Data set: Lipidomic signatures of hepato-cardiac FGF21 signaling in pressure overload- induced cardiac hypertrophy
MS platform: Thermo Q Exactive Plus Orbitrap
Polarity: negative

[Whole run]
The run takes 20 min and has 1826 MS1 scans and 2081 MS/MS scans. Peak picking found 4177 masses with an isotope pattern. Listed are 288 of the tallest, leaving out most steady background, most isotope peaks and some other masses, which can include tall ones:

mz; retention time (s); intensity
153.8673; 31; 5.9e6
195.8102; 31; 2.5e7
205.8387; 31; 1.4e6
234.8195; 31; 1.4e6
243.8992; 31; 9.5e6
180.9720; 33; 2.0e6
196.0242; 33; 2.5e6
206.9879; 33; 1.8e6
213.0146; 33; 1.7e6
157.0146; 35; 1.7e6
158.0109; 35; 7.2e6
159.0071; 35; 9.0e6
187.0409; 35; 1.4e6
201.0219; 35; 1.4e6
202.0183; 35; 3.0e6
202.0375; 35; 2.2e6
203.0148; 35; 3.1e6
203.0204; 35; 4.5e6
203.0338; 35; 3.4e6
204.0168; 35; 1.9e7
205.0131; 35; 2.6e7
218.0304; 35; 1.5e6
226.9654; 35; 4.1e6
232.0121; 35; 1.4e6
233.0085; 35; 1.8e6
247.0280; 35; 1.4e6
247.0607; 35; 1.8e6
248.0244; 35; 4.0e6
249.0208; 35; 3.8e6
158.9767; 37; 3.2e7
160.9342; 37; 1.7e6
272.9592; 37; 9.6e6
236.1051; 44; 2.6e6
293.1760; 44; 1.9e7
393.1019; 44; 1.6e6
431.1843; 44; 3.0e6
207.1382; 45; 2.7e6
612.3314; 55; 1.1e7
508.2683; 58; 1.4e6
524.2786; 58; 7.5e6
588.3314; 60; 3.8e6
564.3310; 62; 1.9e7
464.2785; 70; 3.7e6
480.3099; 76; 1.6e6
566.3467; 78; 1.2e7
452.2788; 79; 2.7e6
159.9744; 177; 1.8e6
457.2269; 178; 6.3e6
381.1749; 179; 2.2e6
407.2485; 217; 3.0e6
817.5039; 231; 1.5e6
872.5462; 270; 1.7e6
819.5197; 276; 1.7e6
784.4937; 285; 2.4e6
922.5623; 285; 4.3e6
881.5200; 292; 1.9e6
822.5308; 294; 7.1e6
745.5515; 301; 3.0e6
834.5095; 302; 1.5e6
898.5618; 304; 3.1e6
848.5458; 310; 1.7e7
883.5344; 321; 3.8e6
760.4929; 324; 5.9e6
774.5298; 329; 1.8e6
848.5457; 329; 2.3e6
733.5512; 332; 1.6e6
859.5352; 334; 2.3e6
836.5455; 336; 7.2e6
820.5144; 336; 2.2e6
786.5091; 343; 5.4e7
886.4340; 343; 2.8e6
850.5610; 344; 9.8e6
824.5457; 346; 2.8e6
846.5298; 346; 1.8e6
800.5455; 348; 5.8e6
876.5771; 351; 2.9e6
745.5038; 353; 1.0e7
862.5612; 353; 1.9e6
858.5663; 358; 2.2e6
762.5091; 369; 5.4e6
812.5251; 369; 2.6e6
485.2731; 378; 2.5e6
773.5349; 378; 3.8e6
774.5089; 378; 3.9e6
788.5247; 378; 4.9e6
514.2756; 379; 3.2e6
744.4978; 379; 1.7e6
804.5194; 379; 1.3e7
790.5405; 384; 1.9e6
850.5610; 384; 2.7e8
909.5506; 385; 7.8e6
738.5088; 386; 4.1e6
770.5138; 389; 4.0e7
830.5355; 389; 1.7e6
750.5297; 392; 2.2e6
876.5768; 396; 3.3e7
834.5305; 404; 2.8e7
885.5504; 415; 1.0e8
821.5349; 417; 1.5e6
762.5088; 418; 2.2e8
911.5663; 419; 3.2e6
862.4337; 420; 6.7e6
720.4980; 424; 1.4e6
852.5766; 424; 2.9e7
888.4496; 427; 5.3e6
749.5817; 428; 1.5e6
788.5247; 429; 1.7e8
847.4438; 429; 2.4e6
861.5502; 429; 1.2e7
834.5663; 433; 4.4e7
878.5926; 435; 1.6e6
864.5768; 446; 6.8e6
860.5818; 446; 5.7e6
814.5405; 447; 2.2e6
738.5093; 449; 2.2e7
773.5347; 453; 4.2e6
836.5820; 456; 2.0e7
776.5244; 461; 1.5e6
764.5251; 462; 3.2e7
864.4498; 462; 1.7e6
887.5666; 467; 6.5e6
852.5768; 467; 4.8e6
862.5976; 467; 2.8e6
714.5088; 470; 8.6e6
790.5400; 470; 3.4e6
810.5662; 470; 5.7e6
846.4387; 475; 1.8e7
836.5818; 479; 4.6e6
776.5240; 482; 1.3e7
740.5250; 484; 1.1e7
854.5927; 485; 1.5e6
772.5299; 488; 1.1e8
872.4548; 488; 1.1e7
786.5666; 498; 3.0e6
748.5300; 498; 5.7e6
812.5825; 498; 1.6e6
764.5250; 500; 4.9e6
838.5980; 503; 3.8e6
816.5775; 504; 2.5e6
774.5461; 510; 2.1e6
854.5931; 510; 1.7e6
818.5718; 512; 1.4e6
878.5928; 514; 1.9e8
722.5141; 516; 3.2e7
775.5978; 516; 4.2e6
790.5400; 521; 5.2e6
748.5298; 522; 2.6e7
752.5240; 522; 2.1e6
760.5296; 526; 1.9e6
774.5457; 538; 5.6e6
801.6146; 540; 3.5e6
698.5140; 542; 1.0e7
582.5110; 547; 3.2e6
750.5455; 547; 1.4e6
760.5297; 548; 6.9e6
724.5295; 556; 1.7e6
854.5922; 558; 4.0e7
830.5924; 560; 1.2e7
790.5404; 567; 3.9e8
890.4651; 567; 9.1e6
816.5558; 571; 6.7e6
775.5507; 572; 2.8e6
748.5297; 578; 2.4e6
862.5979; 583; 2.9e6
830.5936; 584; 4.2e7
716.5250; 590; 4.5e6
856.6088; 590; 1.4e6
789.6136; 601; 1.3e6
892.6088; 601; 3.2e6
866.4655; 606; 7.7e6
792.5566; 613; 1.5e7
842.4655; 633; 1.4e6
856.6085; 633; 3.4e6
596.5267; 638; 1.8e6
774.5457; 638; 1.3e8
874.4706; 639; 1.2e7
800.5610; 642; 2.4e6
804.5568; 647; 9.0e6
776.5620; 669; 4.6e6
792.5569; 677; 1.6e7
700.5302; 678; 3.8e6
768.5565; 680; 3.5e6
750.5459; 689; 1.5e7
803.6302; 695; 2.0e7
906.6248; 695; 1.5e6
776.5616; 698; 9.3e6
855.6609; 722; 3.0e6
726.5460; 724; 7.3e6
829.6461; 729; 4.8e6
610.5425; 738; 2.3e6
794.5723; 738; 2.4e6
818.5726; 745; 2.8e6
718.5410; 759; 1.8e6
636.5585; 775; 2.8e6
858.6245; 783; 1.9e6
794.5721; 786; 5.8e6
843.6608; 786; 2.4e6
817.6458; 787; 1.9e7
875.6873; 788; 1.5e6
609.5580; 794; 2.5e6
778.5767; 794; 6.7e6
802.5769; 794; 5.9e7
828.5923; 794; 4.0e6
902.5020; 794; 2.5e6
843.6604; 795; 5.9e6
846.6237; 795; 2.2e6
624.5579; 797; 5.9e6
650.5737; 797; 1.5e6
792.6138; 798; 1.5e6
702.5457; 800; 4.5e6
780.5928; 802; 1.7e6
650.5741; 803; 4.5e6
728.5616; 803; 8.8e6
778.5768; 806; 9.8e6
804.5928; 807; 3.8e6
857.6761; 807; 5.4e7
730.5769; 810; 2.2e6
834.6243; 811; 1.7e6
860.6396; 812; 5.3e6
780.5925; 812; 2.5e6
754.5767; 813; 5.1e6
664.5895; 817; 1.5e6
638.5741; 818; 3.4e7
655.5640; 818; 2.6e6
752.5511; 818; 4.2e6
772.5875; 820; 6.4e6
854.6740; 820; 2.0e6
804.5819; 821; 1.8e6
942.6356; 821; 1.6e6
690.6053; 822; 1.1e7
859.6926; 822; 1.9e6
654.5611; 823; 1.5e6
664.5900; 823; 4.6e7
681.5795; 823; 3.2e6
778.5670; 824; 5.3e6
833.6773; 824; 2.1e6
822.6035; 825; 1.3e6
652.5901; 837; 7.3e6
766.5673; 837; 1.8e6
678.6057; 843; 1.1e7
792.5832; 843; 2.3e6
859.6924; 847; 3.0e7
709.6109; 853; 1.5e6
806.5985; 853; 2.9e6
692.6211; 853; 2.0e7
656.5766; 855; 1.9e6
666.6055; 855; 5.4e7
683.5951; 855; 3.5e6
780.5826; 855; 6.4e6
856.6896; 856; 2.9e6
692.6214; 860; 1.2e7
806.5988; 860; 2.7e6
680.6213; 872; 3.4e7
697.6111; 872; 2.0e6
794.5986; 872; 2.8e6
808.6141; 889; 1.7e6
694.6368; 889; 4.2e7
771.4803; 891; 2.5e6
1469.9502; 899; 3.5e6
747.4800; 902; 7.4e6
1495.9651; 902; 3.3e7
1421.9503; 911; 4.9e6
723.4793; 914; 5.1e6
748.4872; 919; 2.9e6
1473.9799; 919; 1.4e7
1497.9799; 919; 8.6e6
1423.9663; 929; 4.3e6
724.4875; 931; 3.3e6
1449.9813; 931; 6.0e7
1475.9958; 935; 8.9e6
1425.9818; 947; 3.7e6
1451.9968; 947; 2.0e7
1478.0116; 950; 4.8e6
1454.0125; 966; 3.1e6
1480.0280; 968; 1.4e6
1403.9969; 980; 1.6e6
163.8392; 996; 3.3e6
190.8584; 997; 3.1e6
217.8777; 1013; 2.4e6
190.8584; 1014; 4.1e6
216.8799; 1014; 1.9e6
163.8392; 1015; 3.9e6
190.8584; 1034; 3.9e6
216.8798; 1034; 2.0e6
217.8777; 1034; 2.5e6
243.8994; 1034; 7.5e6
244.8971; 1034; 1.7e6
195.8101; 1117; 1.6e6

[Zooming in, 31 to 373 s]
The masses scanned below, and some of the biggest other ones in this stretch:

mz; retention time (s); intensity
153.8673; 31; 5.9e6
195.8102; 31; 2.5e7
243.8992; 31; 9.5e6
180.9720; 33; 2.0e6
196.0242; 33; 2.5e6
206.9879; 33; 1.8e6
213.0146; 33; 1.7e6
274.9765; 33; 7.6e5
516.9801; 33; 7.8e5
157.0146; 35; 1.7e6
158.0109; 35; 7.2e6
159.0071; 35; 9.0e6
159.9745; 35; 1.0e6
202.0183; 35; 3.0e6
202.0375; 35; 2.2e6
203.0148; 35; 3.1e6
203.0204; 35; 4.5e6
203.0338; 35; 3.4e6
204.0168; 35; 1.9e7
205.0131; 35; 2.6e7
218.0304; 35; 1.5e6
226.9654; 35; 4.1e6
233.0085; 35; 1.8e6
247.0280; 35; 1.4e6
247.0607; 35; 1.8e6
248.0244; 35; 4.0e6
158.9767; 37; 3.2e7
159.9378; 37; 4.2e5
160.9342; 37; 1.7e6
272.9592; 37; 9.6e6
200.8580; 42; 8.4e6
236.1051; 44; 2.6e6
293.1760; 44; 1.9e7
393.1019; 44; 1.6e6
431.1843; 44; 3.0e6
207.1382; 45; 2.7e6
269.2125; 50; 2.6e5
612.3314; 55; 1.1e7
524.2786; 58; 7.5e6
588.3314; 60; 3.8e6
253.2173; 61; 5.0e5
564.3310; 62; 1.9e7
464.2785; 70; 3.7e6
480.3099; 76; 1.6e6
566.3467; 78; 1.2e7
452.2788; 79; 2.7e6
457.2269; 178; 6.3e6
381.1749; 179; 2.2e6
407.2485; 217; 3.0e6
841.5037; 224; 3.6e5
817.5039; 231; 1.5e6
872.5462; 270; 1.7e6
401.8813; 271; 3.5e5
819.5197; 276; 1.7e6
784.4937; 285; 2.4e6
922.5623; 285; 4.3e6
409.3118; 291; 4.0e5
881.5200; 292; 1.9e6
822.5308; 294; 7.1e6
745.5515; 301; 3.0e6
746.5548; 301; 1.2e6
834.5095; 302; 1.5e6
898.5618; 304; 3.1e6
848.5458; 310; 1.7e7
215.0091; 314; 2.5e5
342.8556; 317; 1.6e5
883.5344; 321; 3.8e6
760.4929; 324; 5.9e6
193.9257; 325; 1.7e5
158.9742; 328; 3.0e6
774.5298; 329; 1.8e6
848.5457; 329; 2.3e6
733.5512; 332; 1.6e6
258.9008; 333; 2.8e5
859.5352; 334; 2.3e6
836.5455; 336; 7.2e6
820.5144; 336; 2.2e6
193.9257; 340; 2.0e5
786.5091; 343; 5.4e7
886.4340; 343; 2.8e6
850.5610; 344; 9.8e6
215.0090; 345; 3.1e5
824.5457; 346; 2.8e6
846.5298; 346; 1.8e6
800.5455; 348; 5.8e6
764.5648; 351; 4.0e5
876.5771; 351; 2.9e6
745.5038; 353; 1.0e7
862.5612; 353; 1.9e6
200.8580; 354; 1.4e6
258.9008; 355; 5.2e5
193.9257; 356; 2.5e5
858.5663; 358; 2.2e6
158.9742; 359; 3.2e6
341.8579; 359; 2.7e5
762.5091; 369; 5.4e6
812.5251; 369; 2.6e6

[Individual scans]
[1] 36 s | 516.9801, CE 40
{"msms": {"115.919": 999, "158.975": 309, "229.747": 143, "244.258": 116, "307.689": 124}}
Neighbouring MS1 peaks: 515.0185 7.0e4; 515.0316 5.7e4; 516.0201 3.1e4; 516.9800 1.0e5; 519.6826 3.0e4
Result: Likely inorganic or metal-containing ion. (p = 0.65)

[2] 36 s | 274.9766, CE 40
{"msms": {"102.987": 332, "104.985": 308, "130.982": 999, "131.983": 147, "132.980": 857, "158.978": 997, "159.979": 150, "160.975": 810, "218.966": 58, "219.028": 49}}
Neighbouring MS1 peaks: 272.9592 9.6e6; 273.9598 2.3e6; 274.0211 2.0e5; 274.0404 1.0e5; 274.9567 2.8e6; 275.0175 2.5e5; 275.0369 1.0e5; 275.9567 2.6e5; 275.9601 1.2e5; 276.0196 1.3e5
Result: Likely inorganic or metal-containing ion. (p = 0.65) The spectrum may be mixed.

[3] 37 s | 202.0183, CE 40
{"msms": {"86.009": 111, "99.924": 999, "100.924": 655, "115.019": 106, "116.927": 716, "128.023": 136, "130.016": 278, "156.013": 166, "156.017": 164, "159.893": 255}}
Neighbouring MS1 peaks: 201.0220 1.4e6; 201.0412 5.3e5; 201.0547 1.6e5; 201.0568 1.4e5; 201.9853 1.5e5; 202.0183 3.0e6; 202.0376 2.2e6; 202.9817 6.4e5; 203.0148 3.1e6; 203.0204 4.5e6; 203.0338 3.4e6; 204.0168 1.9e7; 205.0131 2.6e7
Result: Precursor loses CH2O2 to 156.013.

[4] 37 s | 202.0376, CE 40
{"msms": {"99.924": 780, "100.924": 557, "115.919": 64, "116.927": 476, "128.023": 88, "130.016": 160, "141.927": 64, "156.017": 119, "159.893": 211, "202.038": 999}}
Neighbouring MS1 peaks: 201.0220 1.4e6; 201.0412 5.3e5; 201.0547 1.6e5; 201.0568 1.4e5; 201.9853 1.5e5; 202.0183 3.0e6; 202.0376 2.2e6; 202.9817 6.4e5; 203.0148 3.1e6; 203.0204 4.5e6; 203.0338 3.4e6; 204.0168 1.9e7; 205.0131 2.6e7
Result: Likely inorganic or metal-containing ion. (p = 0.80) The spectrum may be mixed.

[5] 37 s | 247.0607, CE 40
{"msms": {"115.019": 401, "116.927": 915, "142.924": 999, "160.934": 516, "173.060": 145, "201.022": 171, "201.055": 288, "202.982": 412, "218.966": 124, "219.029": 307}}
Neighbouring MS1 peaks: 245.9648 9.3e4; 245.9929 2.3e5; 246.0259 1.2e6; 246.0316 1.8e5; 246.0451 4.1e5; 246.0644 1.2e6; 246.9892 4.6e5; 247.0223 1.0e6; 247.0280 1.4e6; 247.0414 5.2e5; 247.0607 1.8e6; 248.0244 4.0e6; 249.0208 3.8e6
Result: Precursor loses C2H4 to 219.029. The spectrum may be mixed.

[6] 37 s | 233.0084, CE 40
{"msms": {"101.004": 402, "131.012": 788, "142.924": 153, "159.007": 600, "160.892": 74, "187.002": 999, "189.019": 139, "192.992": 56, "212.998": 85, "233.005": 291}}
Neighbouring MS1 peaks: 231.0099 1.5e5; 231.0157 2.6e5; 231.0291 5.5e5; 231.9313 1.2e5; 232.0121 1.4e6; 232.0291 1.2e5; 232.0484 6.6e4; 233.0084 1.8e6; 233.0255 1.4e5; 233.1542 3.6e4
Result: Tentative formulas, best first: C5H6N4O5P- 0.42; C6H6ClN4O4- 0.10. Precursor loses CO2 to 189.019, CH2O2 to 187.002, C2H2O3 to 159.007.

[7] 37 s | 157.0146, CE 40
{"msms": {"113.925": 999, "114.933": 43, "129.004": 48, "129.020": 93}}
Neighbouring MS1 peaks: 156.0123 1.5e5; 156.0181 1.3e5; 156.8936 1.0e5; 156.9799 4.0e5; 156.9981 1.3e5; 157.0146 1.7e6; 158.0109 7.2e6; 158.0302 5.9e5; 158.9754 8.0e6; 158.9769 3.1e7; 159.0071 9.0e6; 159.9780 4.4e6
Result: Likely inorganic or metal-containing ion. (p = 0.80)

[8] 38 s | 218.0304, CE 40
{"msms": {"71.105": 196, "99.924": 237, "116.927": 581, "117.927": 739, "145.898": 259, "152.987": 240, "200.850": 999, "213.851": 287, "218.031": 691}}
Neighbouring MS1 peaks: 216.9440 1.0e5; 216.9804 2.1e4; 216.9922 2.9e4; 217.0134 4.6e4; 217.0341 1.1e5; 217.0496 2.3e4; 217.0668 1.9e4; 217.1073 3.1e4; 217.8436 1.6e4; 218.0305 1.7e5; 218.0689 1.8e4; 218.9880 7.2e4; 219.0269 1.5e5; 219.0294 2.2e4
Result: Likely inorganic or metal-containing ion. (p = 0.80)

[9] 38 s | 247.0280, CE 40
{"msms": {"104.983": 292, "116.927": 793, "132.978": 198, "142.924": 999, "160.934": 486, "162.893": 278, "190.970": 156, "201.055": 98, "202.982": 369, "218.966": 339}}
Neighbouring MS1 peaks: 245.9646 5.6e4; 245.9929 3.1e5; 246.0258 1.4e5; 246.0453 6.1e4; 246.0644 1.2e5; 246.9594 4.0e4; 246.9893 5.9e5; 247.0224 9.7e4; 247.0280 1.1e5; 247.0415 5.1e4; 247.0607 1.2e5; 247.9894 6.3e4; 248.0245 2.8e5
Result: Likely inorganic or metal-containing ion. (p = 0.80) The spectrum may be mixed.

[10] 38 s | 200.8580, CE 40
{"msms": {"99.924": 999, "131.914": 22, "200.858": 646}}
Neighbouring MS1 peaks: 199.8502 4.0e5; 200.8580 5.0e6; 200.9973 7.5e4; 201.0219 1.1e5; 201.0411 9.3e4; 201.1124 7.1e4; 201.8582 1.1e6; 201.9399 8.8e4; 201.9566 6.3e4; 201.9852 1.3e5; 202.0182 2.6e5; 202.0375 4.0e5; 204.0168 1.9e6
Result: Likely inorganic or metal-containing ion. (p = 0.80)

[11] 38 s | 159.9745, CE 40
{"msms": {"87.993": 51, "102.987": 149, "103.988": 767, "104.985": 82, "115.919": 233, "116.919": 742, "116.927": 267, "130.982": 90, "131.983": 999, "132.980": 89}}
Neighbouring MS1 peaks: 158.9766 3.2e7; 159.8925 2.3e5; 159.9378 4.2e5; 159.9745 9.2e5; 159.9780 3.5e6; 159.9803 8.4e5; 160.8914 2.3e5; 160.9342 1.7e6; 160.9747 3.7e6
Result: Likely inorganic or metal-containing ion. (p = 0.80) The spectrum may be mixed.

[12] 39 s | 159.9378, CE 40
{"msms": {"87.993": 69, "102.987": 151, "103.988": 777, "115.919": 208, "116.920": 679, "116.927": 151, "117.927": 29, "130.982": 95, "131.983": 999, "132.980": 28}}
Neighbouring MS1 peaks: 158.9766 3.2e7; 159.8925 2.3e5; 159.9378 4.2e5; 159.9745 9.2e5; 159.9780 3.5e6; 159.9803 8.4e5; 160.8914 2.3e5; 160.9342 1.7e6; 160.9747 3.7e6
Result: Likely inorganic or metal-containing ion. (p = 0.80) The spectrum may be mixed.

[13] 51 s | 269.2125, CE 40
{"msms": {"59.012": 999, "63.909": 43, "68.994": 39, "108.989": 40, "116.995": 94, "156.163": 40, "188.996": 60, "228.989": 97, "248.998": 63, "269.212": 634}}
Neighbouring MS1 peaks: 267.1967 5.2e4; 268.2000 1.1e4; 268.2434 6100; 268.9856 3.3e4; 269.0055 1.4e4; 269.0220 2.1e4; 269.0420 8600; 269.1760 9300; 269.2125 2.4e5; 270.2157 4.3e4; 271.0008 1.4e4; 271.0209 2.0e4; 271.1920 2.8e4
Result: Best ion formula, uncertain: C16H29O3-. May be an in-source fragment. Much of the strong signal is not assigned to this ion.

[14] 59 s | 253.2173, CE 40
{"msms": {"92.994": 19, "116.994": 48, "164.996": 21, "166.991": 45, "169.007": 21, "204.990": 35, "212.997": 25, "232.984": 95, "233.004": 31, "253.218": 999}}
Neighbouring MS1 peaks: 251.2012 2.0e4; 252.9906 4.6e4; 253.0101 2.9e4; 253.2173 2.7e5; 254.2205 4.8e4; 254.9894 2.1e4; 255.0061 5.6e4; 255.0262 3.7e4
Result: Best ion formula, uncertain: C16H29O2-. Another ion of the same compound would help confirm this.

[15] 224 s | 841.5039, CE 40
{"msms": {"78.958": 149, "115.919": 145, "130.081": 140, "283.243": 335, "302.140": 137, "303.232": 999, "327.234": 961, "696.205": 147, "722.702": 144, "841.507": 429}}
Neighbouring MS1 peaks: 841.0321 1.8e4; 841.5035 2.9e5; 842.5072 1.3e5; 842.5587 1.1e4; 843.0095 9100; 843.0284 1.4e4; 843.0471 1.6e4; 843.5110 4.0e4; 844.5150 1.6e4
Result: Ion C48H74O10P-, likely [M-H]- of C48H75O10P; structure open. (p = 0.93). Likely class: Glycerophospholipids. This scan alone may not settle the call.
Peaks:
283.243 C21H31-
303.232 C20H31O2-
327.234 C22H31O2-
841.507 C48H74O10P- precursor

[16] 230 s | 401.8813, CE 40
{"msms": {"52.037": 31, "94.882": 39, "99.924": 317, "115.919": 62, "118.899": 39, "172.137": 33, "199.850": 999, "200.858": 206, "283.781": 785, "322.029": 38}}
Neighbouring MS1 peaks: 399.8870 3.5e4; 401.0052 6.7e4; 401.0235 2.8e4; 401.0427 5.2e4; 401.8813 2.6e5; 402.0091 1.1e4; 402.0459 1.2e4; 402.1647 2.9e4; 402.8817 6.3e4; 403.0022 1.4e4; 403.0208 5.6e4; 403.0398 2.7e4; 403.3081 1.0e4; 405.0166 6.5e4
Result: Likely inorganic or metal-containing ion. (p = 0.80)

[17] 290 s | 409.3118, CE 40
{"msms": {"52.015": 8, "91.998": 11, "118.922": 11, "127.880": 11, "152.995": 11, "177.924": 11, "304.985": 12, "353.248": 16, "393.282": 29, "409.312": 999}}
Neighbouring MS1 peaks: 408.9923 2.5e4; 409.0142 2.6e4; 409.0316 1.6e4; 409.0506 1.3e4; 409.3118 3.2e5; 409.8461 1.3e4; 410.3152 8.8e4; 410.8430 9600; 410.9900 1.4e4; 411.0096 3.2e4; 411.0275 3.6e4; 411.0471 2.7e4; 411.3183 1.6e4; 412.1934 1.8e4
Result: Best ion formula, uncertain: C28H41O2-.

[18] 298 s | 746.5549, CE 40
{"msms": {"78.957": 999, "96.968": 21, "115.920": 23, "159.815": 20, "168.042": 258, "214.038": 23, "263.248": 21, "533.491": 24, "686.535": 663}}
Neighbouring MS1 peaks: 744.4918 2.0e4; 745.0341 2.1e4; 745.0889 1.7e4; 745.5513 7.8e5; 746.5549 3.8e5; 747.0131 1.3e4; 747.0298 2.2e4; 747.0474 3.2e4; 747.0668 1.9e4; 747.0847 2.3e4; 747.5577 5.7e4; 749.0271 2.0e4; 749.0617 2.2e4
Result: Ion formula C40H78N2O8P-; adduct and structure open. The selected precursor is its M+1 isotope peak.

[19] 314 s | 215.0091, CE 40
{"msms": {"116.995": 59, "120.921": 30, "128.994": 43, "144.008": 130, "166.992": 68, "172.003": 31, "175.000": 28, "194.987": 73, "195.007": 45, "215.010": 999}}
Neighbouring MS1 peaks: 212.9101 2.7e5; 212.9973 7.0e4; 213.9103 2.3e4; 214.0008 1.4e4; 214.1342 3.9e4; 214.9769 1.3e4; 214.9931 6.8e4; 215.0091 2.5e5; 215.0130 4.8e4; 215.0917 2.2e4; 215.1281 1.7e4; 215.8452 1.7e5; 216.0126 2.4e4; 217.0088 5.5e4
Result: Likely metal adduct ion. (p = 0.53)

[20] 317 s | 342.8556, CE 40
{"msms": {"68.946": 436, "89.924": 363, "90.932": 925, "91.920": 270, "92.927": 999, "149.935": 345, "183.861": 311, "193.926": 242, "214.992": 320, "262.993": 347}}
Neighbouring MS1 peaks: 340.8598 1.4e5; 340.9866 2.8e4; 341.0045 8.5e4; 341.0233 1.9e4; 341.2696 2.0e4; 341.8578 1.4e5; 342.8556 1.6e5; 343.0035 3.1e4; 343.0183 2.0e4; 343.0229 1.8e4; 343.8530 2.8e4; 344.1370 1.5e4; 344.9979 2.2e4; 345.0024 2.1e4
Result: Likely inorganic or metal-containing ion. (p = 0.80)

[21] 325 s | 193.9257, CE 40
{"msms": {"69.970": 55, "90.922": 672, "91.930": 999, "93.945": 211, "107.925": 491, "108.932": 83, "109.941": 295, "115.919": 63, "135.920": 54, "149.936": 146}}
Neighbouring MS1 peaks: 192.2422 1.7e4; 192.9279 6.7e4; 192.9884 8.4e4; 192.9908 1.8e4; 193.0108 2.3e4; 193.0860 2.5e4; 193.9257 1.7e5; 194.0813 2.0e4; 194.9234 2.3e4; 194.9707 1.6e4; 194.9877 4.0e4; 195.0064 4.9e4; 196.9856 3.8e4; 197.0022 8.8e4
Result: Likely inorganic or metal-containing ion. (p = 0.80)

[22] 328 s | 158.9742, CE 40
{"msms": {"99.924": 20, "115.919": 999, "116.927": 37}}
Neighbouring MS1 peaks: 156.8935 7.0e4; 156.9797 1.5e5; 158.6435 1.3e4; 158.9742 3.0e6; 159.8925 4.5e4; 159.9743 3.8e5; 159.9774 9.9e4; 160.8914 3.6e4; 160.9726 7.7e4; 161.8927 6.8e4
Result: Likely inorganic or metal-containing ion. (p = 0.80)

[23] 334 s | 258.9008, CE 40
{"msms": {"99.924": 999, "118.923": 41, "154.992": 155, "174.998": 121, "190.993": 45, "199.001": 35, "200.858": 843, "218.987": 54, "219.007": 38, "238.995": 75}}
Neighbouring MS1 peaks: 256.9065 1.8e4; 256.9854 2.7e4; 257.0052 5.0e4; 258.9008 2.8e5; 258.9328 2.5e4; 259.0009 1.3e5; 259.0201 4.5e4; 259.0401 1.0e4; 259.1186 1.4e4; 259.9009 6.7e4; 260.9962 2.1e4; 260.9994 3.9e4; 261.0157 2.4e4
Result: Likely inorganic or metal-containing ion. (p = 0.80)

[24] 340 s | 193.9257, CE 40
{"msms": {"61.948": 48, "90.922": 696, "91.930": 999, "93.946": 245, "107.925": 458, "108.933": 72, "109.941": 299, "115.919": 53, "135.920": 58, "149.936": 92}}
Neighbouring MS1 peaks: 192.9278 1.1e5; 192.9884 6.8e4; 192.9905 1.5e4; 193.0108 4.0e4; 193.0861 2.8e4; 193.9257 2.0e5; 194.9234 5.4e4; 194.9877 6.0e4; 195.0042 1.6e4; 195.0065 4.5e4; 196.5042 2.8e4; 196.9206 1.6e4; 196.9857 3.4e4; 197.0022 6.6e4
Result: Likely inorganic or metal-containing ion. (p = 0.80)

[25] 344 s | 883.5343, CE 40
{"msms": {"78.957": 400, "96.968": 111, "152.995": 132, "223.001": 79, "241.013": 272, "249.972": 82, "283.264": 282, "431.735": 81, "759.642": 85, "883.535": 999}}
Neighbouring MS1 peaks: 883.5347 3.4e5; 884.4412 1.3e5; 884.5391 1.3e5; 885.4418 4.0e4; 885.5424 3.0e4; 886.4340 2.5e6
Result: Ion formula C47H80O13P-; adduct and structure open.

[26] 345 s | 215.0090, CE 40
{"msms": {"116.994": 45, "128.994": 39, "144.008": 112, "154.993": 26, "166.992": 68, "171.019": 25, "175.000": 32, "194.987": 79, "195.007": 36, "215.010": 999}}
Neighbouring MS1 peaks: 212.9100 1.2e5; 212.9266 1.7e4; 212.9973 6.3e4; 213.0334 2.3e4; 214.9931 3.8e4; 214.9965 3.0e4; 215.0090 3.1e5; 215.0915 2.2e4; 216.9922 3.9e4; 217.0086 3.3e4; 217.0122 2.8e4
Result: Precursor loses CO2 to 171.019.

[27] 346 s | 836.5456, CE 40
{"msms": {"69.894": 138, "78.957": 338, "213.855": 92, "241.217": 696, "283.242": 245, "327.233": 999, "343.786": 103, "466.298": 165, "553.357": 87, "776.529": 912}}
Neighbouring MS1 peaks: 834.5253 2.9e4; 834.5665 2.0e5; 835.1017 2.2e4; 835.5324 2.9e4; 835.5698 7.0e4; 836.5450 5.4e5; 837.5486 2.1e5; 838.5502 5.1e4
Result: Best ion formula, uncertain: C46H79NO10P-.
Peaks:
241.217 C15H29O2-
283.242 C21H31-
327.233 C22H31O2-

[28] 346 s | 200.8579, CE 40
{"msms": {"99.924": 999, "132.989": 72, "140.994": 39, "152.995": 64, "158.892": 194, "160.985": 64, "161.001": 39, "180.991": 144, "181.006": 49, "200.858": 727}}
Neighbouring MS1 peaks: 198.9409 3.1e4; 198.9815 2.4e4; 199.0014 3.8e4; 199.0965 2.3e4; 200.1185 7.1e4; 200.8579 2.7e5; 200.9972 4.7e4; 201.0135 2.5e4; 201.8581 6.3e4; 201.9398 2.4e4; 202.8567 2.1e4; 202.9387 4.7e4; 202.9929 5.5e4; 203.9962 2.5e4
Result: Likely inorganic or metal-containing ion. (p = 0.80)

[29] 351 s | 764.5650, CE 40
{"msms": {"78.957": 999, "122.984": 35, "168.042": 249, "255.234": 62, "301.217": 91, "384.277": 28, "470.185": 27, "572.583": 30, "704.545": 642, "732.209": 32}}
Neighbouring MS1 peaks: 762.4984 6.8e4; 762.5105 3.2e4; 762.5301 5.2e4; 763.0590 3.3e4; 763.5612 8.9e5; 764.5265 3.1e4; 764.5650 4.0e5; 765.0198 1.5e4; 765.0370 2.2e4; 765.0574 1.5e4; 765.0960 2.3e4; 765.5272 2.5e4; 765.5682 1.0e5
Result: Best ion formula, uncertain: C40H80N2O9P-. The selected precursor is its M+1 isotope peak.

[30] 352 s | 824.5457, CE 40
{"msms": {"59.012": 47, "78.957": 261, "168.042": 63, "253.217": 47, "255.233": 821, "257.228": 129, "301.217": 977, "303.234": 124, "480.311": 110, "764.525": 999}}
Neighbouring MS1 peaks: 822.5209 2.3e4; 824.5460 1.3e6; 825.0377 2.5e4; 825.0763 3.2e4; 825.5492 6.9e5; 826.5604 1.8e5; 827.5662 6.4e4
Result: PC 16:0_20:5, C44H78NO8P, [M+HCOO]-; phosphatidylcholine by its class-specific fragments. Double-bond positions are not determined.
Peaks:
168.042 C4H11NO4P-
253.217 C16H29O2-
255.233 C16H31O2-
257.228 C19H29-
301.217 C20H29O2-
303.234 C20H31O2-
764.525 C43H75NO8P- (C2H4O2 lost)

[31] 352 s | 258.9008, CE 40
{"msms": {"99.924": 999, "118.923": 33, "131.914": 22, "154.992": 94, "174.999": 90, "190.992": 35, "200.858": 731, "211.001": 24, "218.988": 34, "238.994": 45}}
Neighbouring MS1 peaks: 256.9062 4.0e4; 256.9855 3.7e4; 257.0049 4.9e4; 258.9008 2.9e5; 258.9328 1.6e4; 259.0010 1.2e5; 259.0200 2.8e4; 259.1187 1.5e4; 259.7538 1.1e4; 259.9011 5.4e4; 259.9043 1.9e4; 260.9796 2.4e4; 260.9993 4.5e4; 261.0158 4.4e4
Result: Likely inorganic or metal-containing ion. (p = 0.80)

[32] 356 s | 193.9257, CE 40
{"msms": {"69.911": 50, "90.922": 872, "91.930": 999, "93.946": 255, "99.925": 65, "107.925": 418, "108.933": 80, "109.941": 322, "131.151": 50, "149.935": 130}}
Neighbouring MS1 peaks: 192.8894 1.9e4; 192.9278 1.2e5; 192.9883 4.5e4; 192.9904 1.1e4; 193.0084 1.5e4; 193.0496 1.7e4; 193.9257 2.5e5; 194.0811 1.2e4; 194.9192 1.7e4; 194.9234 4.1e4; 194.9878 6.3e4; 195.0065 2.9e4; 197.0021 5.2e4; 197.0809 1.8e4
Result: Likely inorganic or metal-containing ion. (p = 0.80)

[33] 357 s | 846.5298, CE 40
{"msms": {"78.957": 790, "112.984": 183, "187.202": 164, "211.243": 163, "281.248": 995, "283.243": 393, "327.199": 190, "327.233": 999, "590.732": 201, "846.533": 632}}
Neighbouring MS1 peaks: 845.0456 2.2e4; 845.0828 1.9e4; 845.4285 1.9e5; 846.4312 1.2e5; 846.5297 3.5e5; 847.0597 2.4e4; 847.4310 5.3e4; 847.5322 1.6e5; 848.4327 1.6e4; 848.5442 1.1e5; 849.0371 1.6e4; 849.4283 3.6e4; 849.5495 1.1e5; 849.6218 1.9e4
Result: Appears at about the same time as scan 30, and the two masses fit one molecule, C44H78NO8P, as [M+HCOO]- there and [M-H+HCOONa]- here. Going by this scan only: A weak lead: PE 40:8, C45H74NO8P, [M+CH3COO]-. Another ion of the same compound would help confirm this. (p = 0.56).
Peaks:
211.243 C15H31-
281.248 C18H33O2-
283.243 C21H31-
327.199 C24H25N-•
327.233 C22H31O2-
846.533 C47H77NO10P- precursor

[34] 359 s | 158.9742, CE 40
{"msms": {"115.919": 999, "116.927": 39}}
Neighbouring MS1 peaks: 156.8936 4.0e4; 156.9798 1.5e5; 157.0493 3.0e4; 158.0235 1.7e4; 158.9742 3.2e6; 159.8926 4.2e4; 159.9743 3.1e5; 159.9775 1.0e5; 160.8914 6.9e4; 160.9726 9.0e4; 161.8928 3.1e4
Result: Likely inorganic or metal-containing ion. (p = 0.80)

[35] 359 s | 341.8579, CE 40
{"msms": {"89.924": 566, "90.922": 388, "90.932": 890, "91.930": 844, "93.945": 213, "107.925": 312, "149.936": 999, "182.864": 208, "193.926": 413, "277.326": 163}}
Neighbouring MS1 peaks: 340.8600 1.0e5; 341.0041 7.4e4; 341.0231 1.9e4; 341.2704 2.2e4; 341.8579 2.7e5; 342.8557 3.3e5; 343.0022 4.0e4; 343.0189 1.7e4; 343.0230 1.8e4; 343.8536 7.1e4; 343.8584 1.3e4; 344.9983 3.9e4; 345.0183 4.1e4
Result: Likely inorganic or metal-containing ion. (p = 0.80)

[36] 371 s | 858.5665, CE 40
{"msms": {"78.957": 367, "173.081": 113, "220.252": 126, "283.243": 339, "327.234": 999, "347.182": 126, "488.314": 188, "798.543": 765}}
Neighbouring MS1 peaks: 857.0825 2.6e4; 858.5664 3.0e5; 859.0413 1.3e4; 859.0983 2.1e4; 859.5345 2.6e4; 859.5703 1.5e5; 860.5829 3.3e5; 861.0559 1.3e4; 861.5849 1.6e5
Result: Probably PC O-40:9, C48H80NO7P, as [M+HCOO]-. (p = 0.70).
Peaks:
173.081 C8H13O4-
283.243 C21H31-
488.314 C25H47NO6P-
798.543 C47H77NO7P- (C2H4O2 lost)

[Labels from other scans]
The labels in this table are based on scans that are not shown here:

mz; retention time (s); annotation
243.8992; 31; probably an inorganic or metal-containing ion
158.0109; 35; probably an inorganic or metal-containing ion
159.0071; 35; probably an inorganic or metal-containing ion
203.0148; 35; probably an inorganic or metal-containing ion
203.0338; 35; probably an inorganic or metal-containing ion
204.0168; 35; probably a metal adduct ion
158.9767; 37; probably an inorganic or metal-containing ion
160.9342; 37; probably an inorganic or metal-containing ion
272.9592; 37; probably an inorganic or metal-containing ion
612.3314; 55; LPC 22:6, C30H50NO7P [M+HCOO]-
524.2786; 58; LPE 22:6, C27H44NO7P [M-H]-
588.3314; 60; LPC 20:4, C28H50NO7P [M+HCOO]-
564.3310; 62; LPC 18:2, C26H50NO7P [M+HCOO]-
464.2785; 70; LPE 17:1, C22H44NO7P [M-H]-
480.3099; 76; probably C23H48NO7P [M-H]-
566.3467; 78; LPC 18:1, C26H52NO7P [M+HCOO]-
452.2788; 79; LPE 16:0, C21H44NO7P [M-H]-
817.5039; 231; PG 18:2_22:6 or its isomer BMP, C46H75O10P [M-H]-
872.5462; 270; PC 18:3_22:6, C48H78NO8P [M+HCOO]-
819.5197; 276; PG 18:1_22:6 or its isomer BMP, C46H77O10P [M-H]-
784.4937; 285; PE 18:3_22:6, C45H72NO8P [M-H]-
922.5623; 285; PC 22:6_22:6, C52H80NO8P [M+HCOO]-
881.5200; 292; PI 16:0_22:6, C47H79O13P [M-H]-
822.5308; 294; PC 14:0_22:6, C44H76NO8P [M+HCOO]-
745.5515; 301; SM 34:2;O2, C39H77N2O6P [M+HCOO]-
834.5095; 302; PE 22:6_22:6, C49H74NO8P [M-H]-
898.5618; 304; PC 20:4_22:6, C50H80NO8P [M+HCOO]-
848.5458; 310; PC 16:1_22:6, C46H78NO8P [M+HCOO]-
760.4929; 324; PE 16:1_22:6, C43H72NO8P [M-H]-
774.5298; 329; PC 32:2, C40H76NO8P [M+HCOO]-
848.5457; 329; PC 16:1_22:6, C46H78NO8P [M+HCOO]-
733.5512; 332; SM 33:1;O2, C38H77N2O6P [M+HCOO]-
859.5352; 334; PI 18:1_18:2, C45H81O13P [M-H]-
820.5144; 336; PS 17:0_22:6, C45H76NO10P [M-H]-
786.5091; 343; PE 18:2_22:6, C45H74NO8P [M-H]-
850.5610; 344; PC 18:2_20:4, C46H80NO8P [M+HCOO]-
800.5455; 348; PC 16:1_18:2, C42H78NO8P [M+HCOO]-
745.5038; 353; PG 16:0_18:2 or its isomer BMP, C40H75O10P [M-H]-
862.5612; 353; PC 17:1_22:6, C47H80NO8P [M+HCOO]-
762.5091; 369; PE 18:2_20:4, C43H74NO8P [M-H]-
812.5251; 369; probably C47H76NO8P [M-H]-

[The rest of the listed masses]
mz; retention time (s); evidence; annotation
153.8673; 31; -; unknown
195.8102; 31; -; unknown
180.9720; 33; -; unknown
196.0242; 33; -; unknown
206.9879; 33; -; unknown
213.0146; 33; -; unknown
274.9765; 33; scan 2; probably an inorganic or metal-containing ion
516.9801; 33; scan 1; probably an inorganic or metal-containing ion
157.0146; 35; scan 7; probably an inorganic or metal-containing ion
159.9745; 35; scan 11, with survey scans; probably an isotope peak of 158.9767
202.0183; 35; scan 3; unknown
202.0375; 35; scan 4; probably an inorganic or metal-containing ion
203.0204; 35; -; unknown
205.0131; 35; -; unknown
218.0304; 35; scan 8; probably an inorganic or metal-containing ion
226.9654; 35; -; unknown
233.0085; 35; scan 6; unknown
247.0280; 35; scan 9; probably an inorganic or metal-containing ion
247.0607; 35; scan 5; unknown
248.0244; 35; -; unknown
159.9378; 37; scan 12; probably an inorganic or metal-containing ion
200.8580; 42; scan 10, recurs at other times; probably an inorganic or metal-containing ion (perhaps background, or a peak's tail)
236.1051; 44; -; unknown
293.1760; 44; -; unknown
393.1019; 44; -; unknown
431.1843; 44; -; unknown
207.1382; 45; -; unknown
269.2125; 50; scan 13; tentatively C16H29O3- (the spectrum may be mixed)
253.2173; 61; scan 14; tentatively C16H29O2-
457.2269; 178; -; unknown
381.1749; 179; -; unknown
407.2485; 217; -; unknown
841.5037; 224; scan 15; probably C48H75O10P [M-H]-
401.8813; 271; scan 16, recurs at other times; probably an inorganic or metal-containing ion (perhaps background, or a peak's tail)
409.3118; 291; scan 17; tentatively C28H41O2-
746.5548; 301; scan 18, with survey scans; probably an isotope peak of 745.5515
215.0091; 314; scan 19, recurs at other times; probably a metal adduct ion (perhaps background, or a peak's tail)
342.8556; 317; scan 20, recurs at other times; probably an inorganic or metal-containing ion (perhaps background, or a peak's tail)
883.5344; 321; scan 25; probably C47H80O13P-
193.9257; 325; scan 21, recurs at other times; probably an inorganic or metal-containing ion (perhaps background, or a peak's tail)
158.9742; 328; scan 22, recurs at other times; probably an inorganic or metal-containing ion (perhaps background, or a peak's tail)
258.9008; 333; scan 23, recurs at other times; probably an inorganic or metal-containing ion (perhaps background, or a peak's tail)
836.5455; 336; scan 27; tentatively C46H79NO10P-
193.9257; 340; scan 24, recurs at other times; probably an inorganic or metal-containing ion (perhaps background, or a peak's tail)
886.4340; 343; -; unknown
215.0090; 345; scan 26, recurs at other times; unknown (perhaps background, or a peak's tail)
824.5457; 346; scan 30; PC 16:0_20:5, C44H78NO8P [M+HCOO]-
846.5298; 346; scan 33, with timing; tentatively PE 40:8, C45H74NO8P [M+CH3COO]-, though it may just be [M-H+HCOONa]- of the molecule that gives 824.5457 (PC 16:0_20:5)
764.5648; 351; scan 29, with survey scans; probably an isotope peak of 763.5613
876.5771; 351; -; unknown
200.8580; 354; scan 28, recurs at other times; probably an inorganic or metal-containing ion (perhaps background, or a peak's tail)
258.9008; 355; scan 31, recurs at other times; probably an inorganic or metal-containing ion (perhaps background, or a peak's tail)
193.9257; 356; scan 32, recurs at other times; probably an inorganic or metal-containing ion (perhaps background, or a peak's tail)
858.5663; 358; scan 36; likely PC O-40:9, C48H80NO7P [M+HCOO]-
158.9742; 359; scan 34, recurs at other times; probably an inorganic or metal-containing ion (perhaps background, or a peak's tail)
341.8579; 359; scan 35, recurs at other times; probably an inorganic or metal-containing ion (perhaps background, or a peak's tail)